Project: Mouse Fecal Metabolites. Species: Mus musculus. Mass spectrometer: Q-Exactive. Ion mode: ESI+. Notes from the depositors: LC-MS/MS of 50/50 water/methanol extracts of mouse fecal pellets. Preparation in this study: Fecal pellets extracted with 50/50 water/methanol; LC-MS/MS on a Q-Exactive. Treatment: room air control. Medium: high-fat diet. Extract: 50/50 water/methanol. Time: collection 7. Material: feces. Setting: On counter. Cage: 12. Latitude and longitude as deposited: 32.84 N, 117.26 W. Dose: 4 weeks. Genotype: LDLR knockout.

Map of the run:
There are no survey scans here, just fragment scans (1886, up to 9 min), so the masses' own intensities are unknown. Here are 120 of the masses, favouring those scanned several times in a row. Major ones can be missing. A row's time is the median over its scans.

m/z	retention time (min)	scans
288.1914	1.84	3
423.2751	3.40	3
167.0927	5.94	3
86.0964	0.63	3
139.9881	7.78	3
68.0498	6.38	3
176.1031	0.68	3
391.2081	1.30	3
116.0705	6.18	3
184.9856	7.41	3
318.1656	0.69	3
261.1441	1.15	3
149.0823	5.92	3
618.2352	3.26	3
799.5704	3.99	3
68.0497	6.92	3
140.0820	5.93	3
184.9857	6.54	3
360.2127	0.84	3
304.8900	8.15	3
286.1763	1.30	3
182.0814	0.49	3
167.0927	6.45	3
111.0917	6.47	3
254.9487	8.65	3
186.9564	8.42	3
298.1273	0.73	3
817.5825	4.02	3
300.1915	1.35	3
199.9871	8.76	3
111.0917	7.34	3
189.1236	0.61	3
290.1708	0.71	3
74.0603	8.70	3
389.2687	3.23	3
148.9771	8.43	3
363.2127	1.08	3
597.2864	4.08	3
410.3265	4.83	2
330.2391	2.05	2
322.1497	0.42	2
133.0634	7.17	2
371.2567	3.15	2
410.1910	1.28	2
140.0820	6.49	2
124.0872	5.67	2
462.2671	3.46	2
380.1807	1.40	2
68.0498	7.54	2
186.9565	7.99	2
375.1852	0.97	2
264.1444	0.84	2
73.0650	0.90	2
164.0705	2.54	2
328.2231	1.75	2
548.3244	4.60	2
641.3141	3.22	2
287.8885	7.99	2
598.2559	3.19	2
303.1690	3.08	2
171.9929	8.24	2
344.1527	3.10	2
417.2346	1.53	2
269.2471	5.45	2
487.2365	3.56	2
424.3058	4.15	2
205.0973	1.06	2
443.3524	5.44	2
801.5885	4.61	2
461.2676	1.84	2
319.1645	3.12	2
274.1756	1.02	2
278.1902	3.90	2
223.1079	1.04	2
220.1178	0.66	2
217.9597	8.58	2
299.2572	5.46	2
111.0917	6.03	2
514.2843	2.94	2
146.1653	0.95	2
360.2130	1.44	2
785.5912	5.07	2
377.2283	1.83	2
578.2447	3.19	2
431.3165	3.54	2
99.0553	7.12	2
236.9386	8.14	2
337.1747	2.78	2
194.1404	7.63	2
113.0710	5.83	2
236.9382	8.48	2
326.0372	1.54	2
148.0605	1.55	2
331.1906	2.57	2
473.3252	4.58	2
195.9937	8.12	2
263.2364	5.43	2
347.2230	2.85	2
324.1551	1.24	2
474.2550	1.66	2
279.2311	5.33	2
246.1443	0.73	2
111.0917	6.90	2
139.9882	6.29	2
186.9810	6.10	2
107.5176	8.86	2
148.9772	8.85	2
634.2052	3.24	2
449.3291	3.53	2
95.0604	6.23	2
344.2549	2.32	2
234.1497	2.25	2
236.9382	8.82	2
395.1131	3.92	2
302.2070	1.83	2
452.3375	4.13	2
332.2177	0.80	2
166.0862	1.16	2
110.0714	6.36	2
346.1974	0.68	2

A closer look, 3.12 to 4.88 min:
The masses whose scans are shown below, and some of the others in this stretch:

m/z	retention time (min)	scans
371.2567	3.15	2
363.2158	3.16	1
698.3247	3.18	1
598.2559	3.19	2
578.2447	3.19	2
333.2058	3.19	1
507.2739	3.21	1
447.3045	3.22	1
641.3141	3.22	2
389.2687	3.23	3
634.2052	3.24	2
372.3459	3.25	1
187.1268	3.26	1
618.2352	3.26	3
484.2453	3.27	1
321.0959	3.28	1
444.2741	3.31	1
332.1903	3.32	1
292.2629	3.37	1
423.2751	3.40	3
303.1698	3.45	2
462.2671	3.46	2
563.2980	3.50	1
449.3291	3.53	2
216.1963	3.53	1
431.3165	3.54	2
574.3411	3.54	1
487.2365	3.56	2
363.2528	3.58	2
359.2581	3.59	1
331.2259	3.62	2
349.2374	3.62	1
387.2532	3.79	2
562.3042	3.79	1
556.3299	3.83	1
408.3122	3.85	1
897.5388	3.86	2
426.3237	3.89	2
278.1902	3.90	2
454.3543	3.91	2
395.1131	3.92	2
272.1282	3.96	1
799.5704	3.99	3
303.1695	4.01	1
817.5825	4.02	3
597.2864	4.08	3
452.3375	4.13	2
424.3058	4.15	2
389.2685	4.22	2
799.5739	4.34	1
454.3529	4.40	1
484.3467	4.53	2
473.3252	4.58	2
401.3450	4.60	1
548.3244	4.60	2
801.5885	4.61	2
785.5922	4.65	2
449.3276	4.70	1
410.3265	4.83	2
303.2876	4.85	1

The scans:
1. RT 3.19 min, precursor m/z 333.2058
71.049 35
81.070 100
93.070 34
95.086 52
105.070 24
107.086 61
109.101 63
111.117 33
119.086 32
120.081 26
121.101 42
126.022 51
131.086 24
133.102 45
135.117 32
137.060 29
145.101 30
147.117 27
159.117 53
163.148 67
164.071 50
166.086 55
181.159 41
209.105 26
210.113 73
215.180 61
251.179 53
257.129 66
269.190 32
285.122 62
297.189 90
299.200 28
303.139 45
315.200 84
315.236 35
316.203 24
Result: Neutral losses: CH2O2 + H2O to 269.190. By mass alone: 163.148 C12H19+, 159.117 C12H15+, 147.117 C11H15+, 145.101 C11H13+, 135.117 C10H15+, 133.102 C10H13+, 131.086 C10H11+, 121.101 C9H13+, 120.081 C8H10N+, 119.086 C9H11+, 111.117 C8H15+, 109.101 C8H13+, 107.086 C8H11+, 105.070 C8H9+, 95.086 C7H11+, 93.070 C7H9+, 81.070 C6H9+. Often a marker: 120.081 (phenylalanine immonium); isomers are possible.

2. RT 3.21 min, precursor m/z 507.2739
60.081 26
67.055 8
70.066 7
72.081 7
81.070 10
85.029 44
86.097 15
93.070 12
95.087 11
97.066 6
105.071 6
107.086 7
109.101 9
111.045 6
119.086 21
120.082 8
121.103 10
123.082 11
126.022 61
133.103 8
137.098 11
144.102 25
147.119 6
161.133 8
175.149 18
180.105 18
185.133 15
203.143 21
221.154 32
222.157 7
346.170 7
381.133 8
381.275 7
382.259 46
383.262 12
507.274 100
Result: Ion C23H43N2O8S+, likely [M+H]+ of C23H42N2O8S; structure open. Confidence 0.77.
Assigned peaks:
507.274 C23H43N2O8S+ (precursor)
382.259 C21H36NO5+
381.275 C21H37N2O4+
381.133 C14H25N2O8S+
346.170 C16H28NO5S+
221.154 C14H21O2+
203.143 C14H19O+
185.133 C14H17+
180.105 C7H18NO2S+
175.149 C13H19+
161.133 C12H17+
144.102 C7H14NO2+
126.022 C2H8NO3S+
119.086 C9H11+
109.101 C8H13+
107.086 C8H11+
95.087 C7H11+
93.070 C7H9+
86.097 C5H12N+
85.029 C4H5O2+
81.070 C6H9+
72.081 C4H10N+
70.066 C4H8N+
67.055 C5H7+
60.081 C3H10N+
Ranked candidates for C23H42N2O8S [M+H]+:
C[N+](C)(C)CC(CC(=O)[O-])OC(=O)CCCCCCCC=CCCCC(=O)NCCS(=O)(=O)O (in silico) (11%)
none of these (89%)

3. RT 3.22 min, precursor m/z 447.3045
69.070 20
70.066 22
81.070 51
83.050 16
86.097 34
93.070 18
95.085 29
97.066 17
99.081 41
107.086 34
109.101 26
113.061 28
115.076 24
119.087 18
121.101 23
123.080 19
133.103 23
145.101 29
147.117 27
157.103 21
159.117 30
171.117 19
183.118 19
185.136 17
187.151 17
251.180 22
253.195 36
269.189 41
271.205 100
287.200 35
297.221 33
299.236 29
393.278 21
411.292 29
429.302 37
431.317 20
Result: By mass alone: 171.117 C13H15+, 159.117 C12H15+, 147.117 C11H15+, 145.101 C11H13+, 121.101 C9H13+, 109.101 C8H13+, 107.086 C8H11+, 95.085 C7H11+, 93.070 C7H9+, 86.097 C5H12N+, 83.050 C5H7O+, 81.070 C6H9+, 70.066 C4H8N+, 69.070 C5H9+. Often a marker: 86.097 (leucine or isoleucine immonium), 70.066 (proline immonium); isomers are possible.

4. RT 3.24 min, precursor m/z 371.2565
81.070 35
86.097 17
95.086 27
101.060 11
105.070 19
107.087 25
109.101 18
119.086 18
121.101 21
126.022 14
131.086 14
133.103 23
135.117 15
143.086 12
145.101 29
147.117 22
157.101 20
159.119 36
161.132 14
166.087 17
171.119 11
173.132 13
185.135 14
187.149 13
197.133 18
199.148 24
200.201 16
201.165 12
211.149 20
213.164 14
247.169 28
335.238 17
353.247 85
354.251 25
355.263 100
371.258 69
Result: Neutral losses: H2O to 353.247. By mass alone: 173.132 C13H17+, 161.132 C12H17+, 157.101 C12H13+, 147.117 C11H15+, 145.101 C11H13+, 143.086 C11H11+, 135.117 C10H15+, 131.086 C10H11+, 121.101 C9H13+, 119.086 C9H11+, 109.101 C8H13+, 105.070 C8H9+, 95.086 C7H11+, 86.097 C5H12N+, 81.070 C6H9+. Often a marker: 86.097 (leucine or isoleucine immonium); isomers are possible.

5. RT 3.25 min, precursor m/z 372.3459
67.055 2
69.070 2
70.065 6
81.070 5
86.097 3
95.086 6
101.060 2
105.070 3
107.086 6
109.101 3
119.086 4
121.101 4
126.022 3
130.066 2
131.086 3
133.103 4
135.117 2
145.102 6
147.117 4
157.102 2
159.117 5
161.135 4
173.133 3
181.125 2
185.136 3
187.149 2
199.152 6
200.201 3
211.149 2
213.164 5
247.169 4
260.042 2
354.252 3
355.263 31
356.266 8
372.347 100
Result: Tentative composition C22H46NO3+. A better scan would help confirm this.

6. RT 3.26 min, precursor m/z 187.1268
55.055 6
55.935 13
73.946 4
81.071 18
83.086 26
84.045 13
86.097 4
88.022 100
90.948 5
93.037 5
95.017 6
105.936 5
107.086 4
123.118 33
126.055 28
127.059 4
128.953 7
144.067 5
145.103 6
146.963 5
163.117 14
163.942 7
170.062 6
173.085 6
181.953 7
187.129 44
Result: Tentative composition C9H19N2S+. The call may need more than this one scan. Confidence 0.80.
Assigned peaks:
107.086 C8H11+
88.022 C3H6NS+
86.097 C5H12N+
83.086 C6H11+
81.071 C6H9+
55.055 C4H7+
Ranked candidates for C9H18N2S [M+H]+:
3-cyclohexyl-1,1-dimethylthiourea, CN(C)C(=S)NC1CCCCC1 (41%)
none of these (59%)

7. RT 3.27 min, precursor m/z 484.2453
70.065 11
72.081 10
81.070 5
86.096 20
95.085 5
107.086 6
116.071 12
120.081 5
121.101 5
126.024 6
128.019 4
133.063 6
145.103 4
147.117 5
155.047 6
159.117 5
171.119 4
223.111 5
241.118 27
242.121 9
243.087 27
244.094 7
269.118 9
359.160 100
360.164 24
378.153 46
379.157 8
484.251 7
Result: Tentative composition C26H39NNaO4S+. Possibly formed in the source. Much of the strong signal is not assigned to this ion.

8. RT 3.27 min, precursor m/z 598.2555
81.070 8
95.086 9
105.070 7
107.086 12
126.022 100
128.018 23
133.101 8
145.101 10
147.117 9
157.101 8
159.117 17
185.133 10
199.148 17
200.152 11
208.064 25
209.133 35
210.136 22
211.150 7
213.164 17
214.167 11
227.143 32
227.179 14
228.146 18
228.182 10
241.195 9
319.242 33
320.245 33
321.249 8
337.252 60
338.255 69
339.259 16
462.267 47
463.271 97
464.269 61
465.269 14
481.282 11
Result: Tentative composition C26H46NO10S2+. The selected precursor is its M+2 isotope peak. Confidence 0.53.

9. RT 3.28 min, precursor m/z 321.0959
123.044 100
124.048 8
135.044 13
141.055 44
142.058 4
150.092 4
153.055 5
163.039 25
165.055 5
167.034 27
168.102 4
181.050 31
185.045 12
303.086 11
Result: Ion C16H17O7+, likely [M+H]+ of C16H16O7; structure open. Confidence 0.98.
Assigned peaks:
303.086 C16H15O6+
185.045 C8H9O5+
181.050 C9H9O4+
167.034 C8H7O4+
165.055 C9H9O3+
163.039 C9H7O3+
153.055 C8H9O3+
141.055 C7H9O3+
135.044 C8H7O2+
123.044 C7H7O2+
Ranked candidates for C16H16O7 [M+H]+:
COc1cc(O)c(C(=O)C(O)Cc2ccc(O)c(O)c2)c(O)c1 (in silico) (12%)
none of these (88%)

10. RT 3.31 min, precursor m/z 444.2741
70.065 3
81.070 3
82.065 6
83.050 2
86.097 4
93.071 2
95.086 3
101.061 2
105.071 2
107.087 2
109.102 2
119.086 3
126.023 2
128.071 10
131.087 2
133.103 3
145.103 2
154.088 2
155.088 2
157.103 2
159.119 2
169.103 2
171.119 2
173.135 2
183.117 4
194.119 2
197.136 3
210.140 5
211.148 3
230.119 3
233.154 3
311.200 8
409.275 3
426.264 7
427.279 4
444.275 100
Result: Precursor ion composition C26H38NO5+; no structure assigned.
Assigned peaks:
444.275 C26H38NO5+ (precursor)
426.264 C26H36NO4+
311.200 C21H27O2+
233.154 C15H21O2+
230.119 C14H16NO2+
211.148 C16H19+
210.140 C16H18+•
194.119 C11H16NO2+
183.117 C14H15+
128.071 C6H10NO2+
119.086 C9H11+
109.102 C8H13+
101.061 C5H9O2+
95.086 C7H11+
93.071 C7H9+
86.097 C5H12N+
83.050 C5H7O+
82.065 C5H8N+
81.070 C6H9+
70.065 C4H8N+

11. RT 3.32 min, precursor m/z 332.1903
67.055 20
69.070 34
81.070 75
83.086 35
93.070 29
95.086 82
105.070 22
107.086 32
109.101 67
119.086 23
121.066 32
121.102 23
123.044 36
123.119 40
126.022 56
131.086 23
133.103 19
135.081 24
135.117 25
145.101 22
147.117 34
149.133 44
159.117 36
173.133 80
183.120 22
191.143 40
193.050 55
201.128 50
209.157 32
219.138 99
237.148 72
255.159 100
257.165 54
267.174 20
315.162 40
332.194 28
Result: The ion is C16H30NO4S+. Confidence 0.90.
Assigned peaks:
315.162 C16H27O4S+
255.159 C14H23O4+
237.148 C14H21O3+
219.138 C14H19O2+
201.128 C14H17O+
191.143 C13H19O+
183.120 C11H19S+
173.133 C13H17+
159.117 C12H15+
149.133 C11H17+
147.117 C11H15+
145.101 C11H13+
135.117 C10H15+
135.081 C9H11O+
131.086 C10H11+
123.044 C7H7O2+
121.102 C9H13+
119.086 C9H11+
109.101 C8H13+
107.086 C8H11+
105.070 C8H9+
95.086 C7H11+
93.070 C7H9+
83.086 C6H11+
81.070 C6H9+
69.070 C5H9+
67.055 C5H7+

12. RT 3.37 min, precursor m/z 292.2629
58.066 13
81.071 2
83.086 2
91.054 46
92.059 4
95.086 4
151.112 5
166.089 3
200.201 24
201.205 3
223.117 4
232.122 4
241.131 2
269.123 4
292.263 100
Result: Ion C19H34NO+, likely [M]+ of C19H34NO; structure open. Confidence 0.92.
Assigned peaks:
292.263 C19H34NO+ (precursor)
200.201 C12H26NO+
151.112 C10H15O+
95.086 C7H11+
91.054 C7H7+
83.086 C6H11+
81.071 C6H9+
58.066 C3H8N+
Ranked candidates for C19H34NO [M]+:
C[N+](C)(CCCCCCCCCCO)Cc1ccccc1 (in silico) (22%)
none of these (78%)

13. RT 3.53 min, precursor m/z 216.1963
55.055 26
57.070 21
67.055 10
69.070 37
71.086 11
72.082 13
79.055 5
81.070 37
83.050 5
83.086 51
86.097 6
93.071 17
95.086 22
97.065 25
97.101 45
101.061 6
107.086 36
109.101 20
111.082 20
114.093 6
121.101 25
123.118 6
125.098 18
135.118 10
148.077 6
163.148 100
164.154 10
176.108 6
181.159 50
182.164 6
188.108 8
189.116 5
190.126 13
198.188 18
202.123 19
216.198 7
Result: The ion is C12H26NO2+. Confidence 1.00.
Assigned peaks:
216.198 C12H26NO2+ (precursor)
181.159 C12H21O+
163.148 C12H19+
123.118 C9H15+
121.101 C9H13+
109.101 C8H13+
107.086 C8H11+
101.061 C5H9O2+
97.101 C7H13+
97.065 C6H9O+
95.086 C7H11+
93.071 C7H9+
86.097 C5H12N+
83.086 C6H11+
83.050 C5H7O+
81.070 C6H9+
79.055 C6H7+
72.082 C4H10N+
71.086 C5H11+
69.070 C5H9+
67.055 C5H7+
57.070 C4H9+
55.055 C4H7+

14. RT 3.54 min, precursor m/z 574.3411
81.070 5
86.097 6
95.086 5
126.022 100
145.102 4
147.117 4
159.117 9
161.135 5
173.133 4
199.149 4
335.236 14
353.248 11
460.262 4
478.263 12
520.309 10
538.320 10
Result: Ion C29H52NO8S+, likely [M+H]+ of C29H51NO8S; structure open. Confidence 0.91.
Assigned peaks:
538.320 C29H48NO6S+
520.309 C29H46NO5S+
478.263 C26H40NO5S+
199.149 C15H19+
173.133 C13H17+
159.117 C12H15+
147.117 C11H15+
145.102 C11H13+
126.022 C2H8NO3S+
95.086 C7H11+
86.097 C5H12N+
81.070 C6H9+

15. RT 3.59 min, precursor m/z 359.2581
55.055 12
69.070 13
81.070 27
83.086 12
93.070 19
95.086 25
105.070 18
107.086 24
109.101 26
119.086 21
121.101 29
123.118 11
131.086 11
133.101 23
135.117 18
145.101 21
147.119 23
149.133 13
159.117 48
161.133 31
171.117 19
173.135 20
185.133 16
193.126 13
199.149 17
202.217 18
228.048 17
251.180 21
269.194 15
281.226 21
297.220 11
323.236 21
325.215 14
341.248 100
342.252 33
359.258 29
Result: The ion is C23H35O3+. Confidence 1.00.
Assigned peaks:
359.258 C23H35O3+ (precursor)
341.248 C23H33O2+
325.215 C22H29O2+
323.236 C23H31O+
297.220 C21H29O+
281.226 C21H29+
199.149 C15H19+
185.133 C14H17+
171.117 C13H15+
161.133 C12H17+
159.117 C12H15+
149.133 C11H17+
145.101 C11H13+
135.117 C10H15+
133.101 C10H13+
131.086 C10H11+
121.101 C9H13+
119.086 C9H11+
109.101 C8H13+
107.086 C8H11+
105.070 C8H9+
95.086 C7H11+
93.070 C7H9+
83.086 C6H11+
81.070 C6H9+
69.070 C5H9+
55.055 C4H7+
Ranked candidates:
Norhyocholic acid, CC(CC(=O)O)C1CCC2C3C(O)C(O)C4CC(O)CCC4(C)C3CCC12C as [M+H-2H2O]+ (44%)
CC12CCC(O)CC1=CCC1C2CCC2(C)C(C3COC(=O)C3)CCC12 as [M+H]+ (6%)
none of these (50%)

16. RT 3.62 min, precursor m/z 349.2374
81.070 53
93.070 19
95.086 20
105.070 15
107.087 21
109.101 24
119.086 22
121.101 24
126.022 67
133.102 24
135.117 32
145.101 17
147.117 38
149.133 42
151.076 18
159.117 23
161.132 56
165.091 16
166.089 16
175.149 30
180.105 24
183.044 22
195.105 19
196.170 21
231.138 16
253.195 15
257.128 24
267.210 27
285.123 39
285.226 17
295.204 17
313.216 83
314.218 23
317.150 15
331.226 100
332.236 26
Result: The ion is C21H33O4+. Confidence 0.94.
Assigned peaks:
332.236 C21H32O3+•
331.226 C21H31O3+
313.216 C21H29O2+
295.204 C21H27O+
267.210 C20H27+
253.195 C19H25+
231.138 C15H19O2+
175.149 C13H19+
165.091 C10H13O2+
161.132 C12H17+
159.117 C12H15+
151.076 C9H11O2+
149.133 C11H17+
147.117 C11H15+
145.101 C11H13+
135.117 C10H15+
133.102 C10H13+
121.101 C9H13+
119.086 C9H11+
109.101 C8H13+
105.070 C8H9+
95.086 C7H11+
93.070 C7H9+
81.070 C6H9+
Ranked candidates for C21H32O4 [M+H]+:
Alfadolone, CC12CC(=O)C3C(CCC4CC(O)CCC43C)C1CCC2C(=O)CO (37%)
CC(=O)C1(O)CCC2C3CCC4CC(O)CCC4(C)C3C(=O)CC21C (10%)
none of these (53%)

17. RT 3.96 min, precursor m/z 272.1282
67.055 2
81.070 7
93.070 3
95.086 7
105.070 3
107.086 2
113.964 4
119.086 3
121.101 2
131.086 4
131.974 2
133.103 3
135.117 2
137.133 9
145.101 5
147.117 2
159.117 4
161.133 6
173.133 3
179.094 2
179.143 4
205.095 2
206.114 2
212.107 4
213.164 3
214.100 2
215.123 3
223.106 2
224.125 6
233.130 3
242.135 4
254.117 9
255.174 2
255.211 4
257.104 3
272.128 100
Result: Tentative composition C16H18NO3+. Confidence 0.74.
Assigned peaks:
272.128 C16H18NO3+ (precursor)
257.104 C15H15NO3+•
254.117 C16H16NO2+
214.100 C14H14O2+•
212.107 C14H14NO+
179.094 C10H13NO2+•
173.133 C13H17+
159.117 C12H15+
147.117 C11H15+
145.101 C11H13+
135.117 C10H15+
131.086 C10H11+
121.101 C9H13+
119.086 C9H11+
107.086 C8H11+
105.070 C8H9+
95.086 C7H11+
93.070 C7H9+
81.070 C6H9+
67.055 C5H7+

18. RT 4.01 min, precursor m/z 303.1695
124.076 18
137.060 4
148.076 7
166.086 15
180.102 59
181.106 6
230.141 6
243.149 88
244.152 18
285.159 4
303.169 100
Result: The ion is C17H23N2O3+. Confidence 0.99.
Assigned peaks:
303.169 C17H23N2O3+ (precursor)
285.159 C17H21N2O2+
243.149 C15H19N2O+
180.102 C10H14NO2+
166.086 C9H12NO2+
148.076 C9H10NO+
137.060 C8H9O2+
124.076 C7H10NO+

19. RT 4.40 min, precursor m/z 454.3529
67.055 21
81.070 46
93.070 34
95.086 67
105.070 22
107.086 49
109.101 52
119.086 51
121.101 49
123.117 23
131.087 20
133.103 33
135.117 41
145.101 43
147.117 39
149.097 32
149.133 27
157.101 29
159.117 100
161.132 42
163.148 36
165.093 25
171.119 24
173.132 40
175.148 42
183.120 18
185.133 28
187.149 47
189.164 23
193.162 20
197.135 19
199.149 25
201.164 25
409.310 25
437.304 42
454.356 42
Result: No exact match. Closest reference: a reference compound, CCC1C(O)C2C(CC(O)C3(C)C(C(C)CC(C)C(=O)O)CCC23)C2(C)CCC(O)CC12 ([M+NH4]+ 468.3684), shifted by -14.0157 (-CH2). (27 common, 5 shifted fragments) Likely C26H44O5, observed as [M+NH4]+. The link is tentative.
Assigned peaks:
454.356 C26H48NO5+ (precursor)
201.164 C15H21+
199.149 C15H19+
189.164 C14H21+
187.149 C14H19+
185.133 C14H17+
175.148 C13H19+
173.132 C13H17+
163.148 C12H19+
161.132 C12H17+
159.117 C12H15+
157.101 C12H13+
149.133 C11H17+
147.117 C11H15+
145.101 C11H13+
135.117 C10H15+
123.117 C9H15+
121.101 C9H13+
119.086 C9H11+
109.101 C8H13+
107.086 C8H11+
105.070 C8H9+
95.086 C7H11+
93.070 C7H9+
81.070 C6H9+
67.055 C5H7+

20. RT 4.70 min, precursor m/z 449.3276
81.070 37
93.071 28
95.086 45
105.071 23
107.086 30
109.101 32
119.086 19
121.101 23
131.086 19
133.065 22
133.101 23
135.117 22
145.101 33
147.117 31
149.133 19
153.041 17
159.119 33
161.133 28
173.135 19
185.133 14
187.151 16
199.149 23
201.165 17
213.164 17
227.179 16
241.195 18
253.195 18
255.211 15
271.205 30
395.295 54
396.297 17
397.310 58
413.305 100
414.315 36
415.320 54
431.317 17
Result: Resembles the [M+H-2H2O]+ spectrum of 5beta-Bufol (CC(CCCC(C)(O)CO)C1CCC2C3C(O)CC4CC(O)CCC4(C)C3CC(O)C12C, m/z 417.3363); the precursor differs by +O2. 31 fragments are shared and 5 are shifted. Ion formula C27H45O5+. The scaffold is a hypothesis.
Assigned peaks:
431.317 C27H43O4+
413.305 C27H41O3+
395.295 C27H39O2+
271.205 C19H27O+
255.211 C19H27+
241.195 C18H25+
227.179 C17H23+
213.164 C16H21+
201.165 C15H21+
199.149 C15H19+
185.133 C14H17+
161.133 C12H17+
149.133 C11H17+
147.117 C11H15+
145.101 C11H13+
135.117 C10H15+
133.101 C10H13+
131.086 C10H11+
121.101 C9H13+
119.086 C9H11+
109.101 C8H13+
107.086 C8H11+
95.086 C7H11+

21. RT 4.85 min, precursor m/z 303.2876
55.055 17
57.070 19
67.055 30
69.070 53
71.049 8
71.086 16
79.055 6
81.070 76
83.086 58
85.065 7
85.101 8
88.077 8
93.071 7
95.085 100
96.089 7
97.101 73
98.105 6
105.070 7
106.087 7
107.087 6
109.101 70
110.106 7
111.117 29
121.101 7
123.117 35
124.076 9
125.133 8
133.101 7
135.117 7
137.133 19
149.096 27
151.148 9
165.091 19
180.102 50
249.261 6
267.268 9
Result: Level 3: related to the [M+H-H2O]+ ion of 9,10-Dihydroxystearic acid, CCCCCCCCC(O)C(O)CCCCCCCC(=O)O, with +H4 (+4.0313 Da). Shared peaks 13, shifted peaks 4. That gives C18H39O3+. The link is tentative.
Assigned peaks:
267.268 C18H35O+
151.148 C11H19+
137.133 C10H17+
123.117 C9H15+
111.117 C8H15+
109.101 C8H13+
97.101 C7H13+
95.085 C7H11+
85.101 C6H13+
83.086 C6H11+
81.070 C6H9+
71.086 C5H11+
69.070 C5H9+
67.055 C5H7+
57.070 C4H9+
55.055 C4H7+

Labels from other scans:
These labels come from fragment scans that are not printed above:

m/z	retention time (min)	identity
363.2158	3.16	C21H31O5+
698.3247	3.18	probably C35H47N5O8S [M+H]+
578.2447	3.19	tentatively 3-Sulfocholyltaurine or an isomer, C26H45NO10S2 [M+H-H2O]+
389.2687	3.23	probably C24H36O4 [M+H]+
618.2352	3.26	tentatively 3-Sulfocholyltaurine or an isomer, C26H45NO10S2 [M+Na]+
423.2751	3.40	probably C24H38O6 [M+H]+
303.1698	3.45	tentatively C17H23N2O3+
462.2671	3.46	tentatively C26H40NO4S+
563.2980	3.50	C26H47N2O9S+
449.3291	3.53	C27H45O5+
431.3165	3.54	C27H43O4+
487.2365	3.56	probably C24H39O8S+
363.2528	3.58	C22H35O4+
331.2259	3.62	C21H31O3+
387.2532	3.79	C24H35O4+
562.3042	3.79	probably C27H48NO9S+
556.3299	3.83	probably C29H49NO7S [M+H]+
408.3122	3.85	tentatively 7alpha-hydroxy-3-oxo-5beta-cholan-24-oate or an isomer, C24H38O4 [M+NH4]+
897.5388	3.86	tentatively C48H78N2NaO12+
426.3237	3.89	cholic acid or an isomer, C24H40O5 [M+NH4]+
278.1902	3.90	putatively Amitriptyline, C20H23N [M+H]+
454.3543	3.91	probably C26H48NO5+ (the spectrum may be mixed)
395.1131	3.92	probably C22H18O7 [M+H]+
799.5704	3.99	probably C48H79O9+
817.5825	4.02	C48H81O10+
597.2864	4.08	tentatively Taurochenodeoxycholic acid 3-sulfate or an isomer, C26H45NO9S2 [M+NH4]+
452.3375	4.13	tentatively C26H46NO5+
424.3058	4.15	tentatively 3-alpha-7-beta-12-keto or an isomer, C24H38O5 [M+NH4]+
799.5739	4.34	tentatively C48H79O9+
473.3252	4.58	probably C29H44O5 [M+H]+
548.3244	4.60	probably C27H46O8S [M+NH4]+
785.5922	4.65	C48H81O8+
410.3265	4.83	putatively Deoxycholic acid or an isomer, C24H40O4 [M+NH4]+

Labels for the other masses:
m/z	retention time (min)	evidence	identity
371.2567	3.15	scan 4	unknown
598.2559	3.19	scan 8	perhaps an isotope peak of C26H46NO10S2+
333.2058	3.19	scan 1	unknown
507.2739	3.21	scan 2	probably C23H42N2O8S [M+H]+
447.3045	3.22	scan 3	unknown
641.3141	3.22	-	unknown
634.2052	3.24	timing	probably [M+K]+ of the molecule that gives 618.2352 (tentatively 3-Sulfocholyltaurine or an isomer)
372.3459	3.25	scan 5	tentatively C22H46NO3+
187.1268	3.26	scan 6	tentatively C9H19N2S+
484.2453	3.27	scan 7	tentatively C26H39NNaO4S+ (the spectrum may be mixed)
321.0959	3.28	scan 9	probably C16H16O7 [M+H]+
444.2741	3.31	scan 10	C26H38NO5+
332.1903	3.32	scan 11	C16H30NO4S+
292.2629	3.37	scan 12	probably C19H34NO [M]+
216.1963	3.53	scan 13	C12H26NO2+
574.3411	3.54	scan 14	probably C29H51NO8S [M+H]+
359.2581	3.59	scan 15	C23H35O3+
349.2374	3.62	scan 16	C21H33O4+
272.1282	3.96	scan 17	tentatively C16H18NO3+
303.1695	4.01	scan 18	C17H23N2O3+
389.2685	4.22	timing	probably [M+H-H2O]+ of the molecule that gives 424.3058 (tentatively 3-alpha-7-beta-12-keto or an isomer)
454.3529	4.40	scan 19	probably C26H44O5 [M+NH4]+
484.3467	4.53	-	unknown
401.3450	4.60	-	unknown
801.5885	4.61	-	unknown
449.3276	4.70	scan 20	C27H45O5+
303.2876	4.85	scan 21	C18H39O3+

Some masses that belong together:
- At 3.26 min, 2 masses probably come from one molecule, tentatively 3-Sulfocholyltaurine or an isomer (C26H45NO10S2): 618.2352 [M+Na]+ and 634.2052 [M+K]+.
- At 4.15 min, 2 masses probably come from one molecule, tentatively 3-alpha-7-beta-12-keto or an isomer (C24H38O5): 424.3058 [M+NH4]+ and 389.2685 [M+H-H2O]+.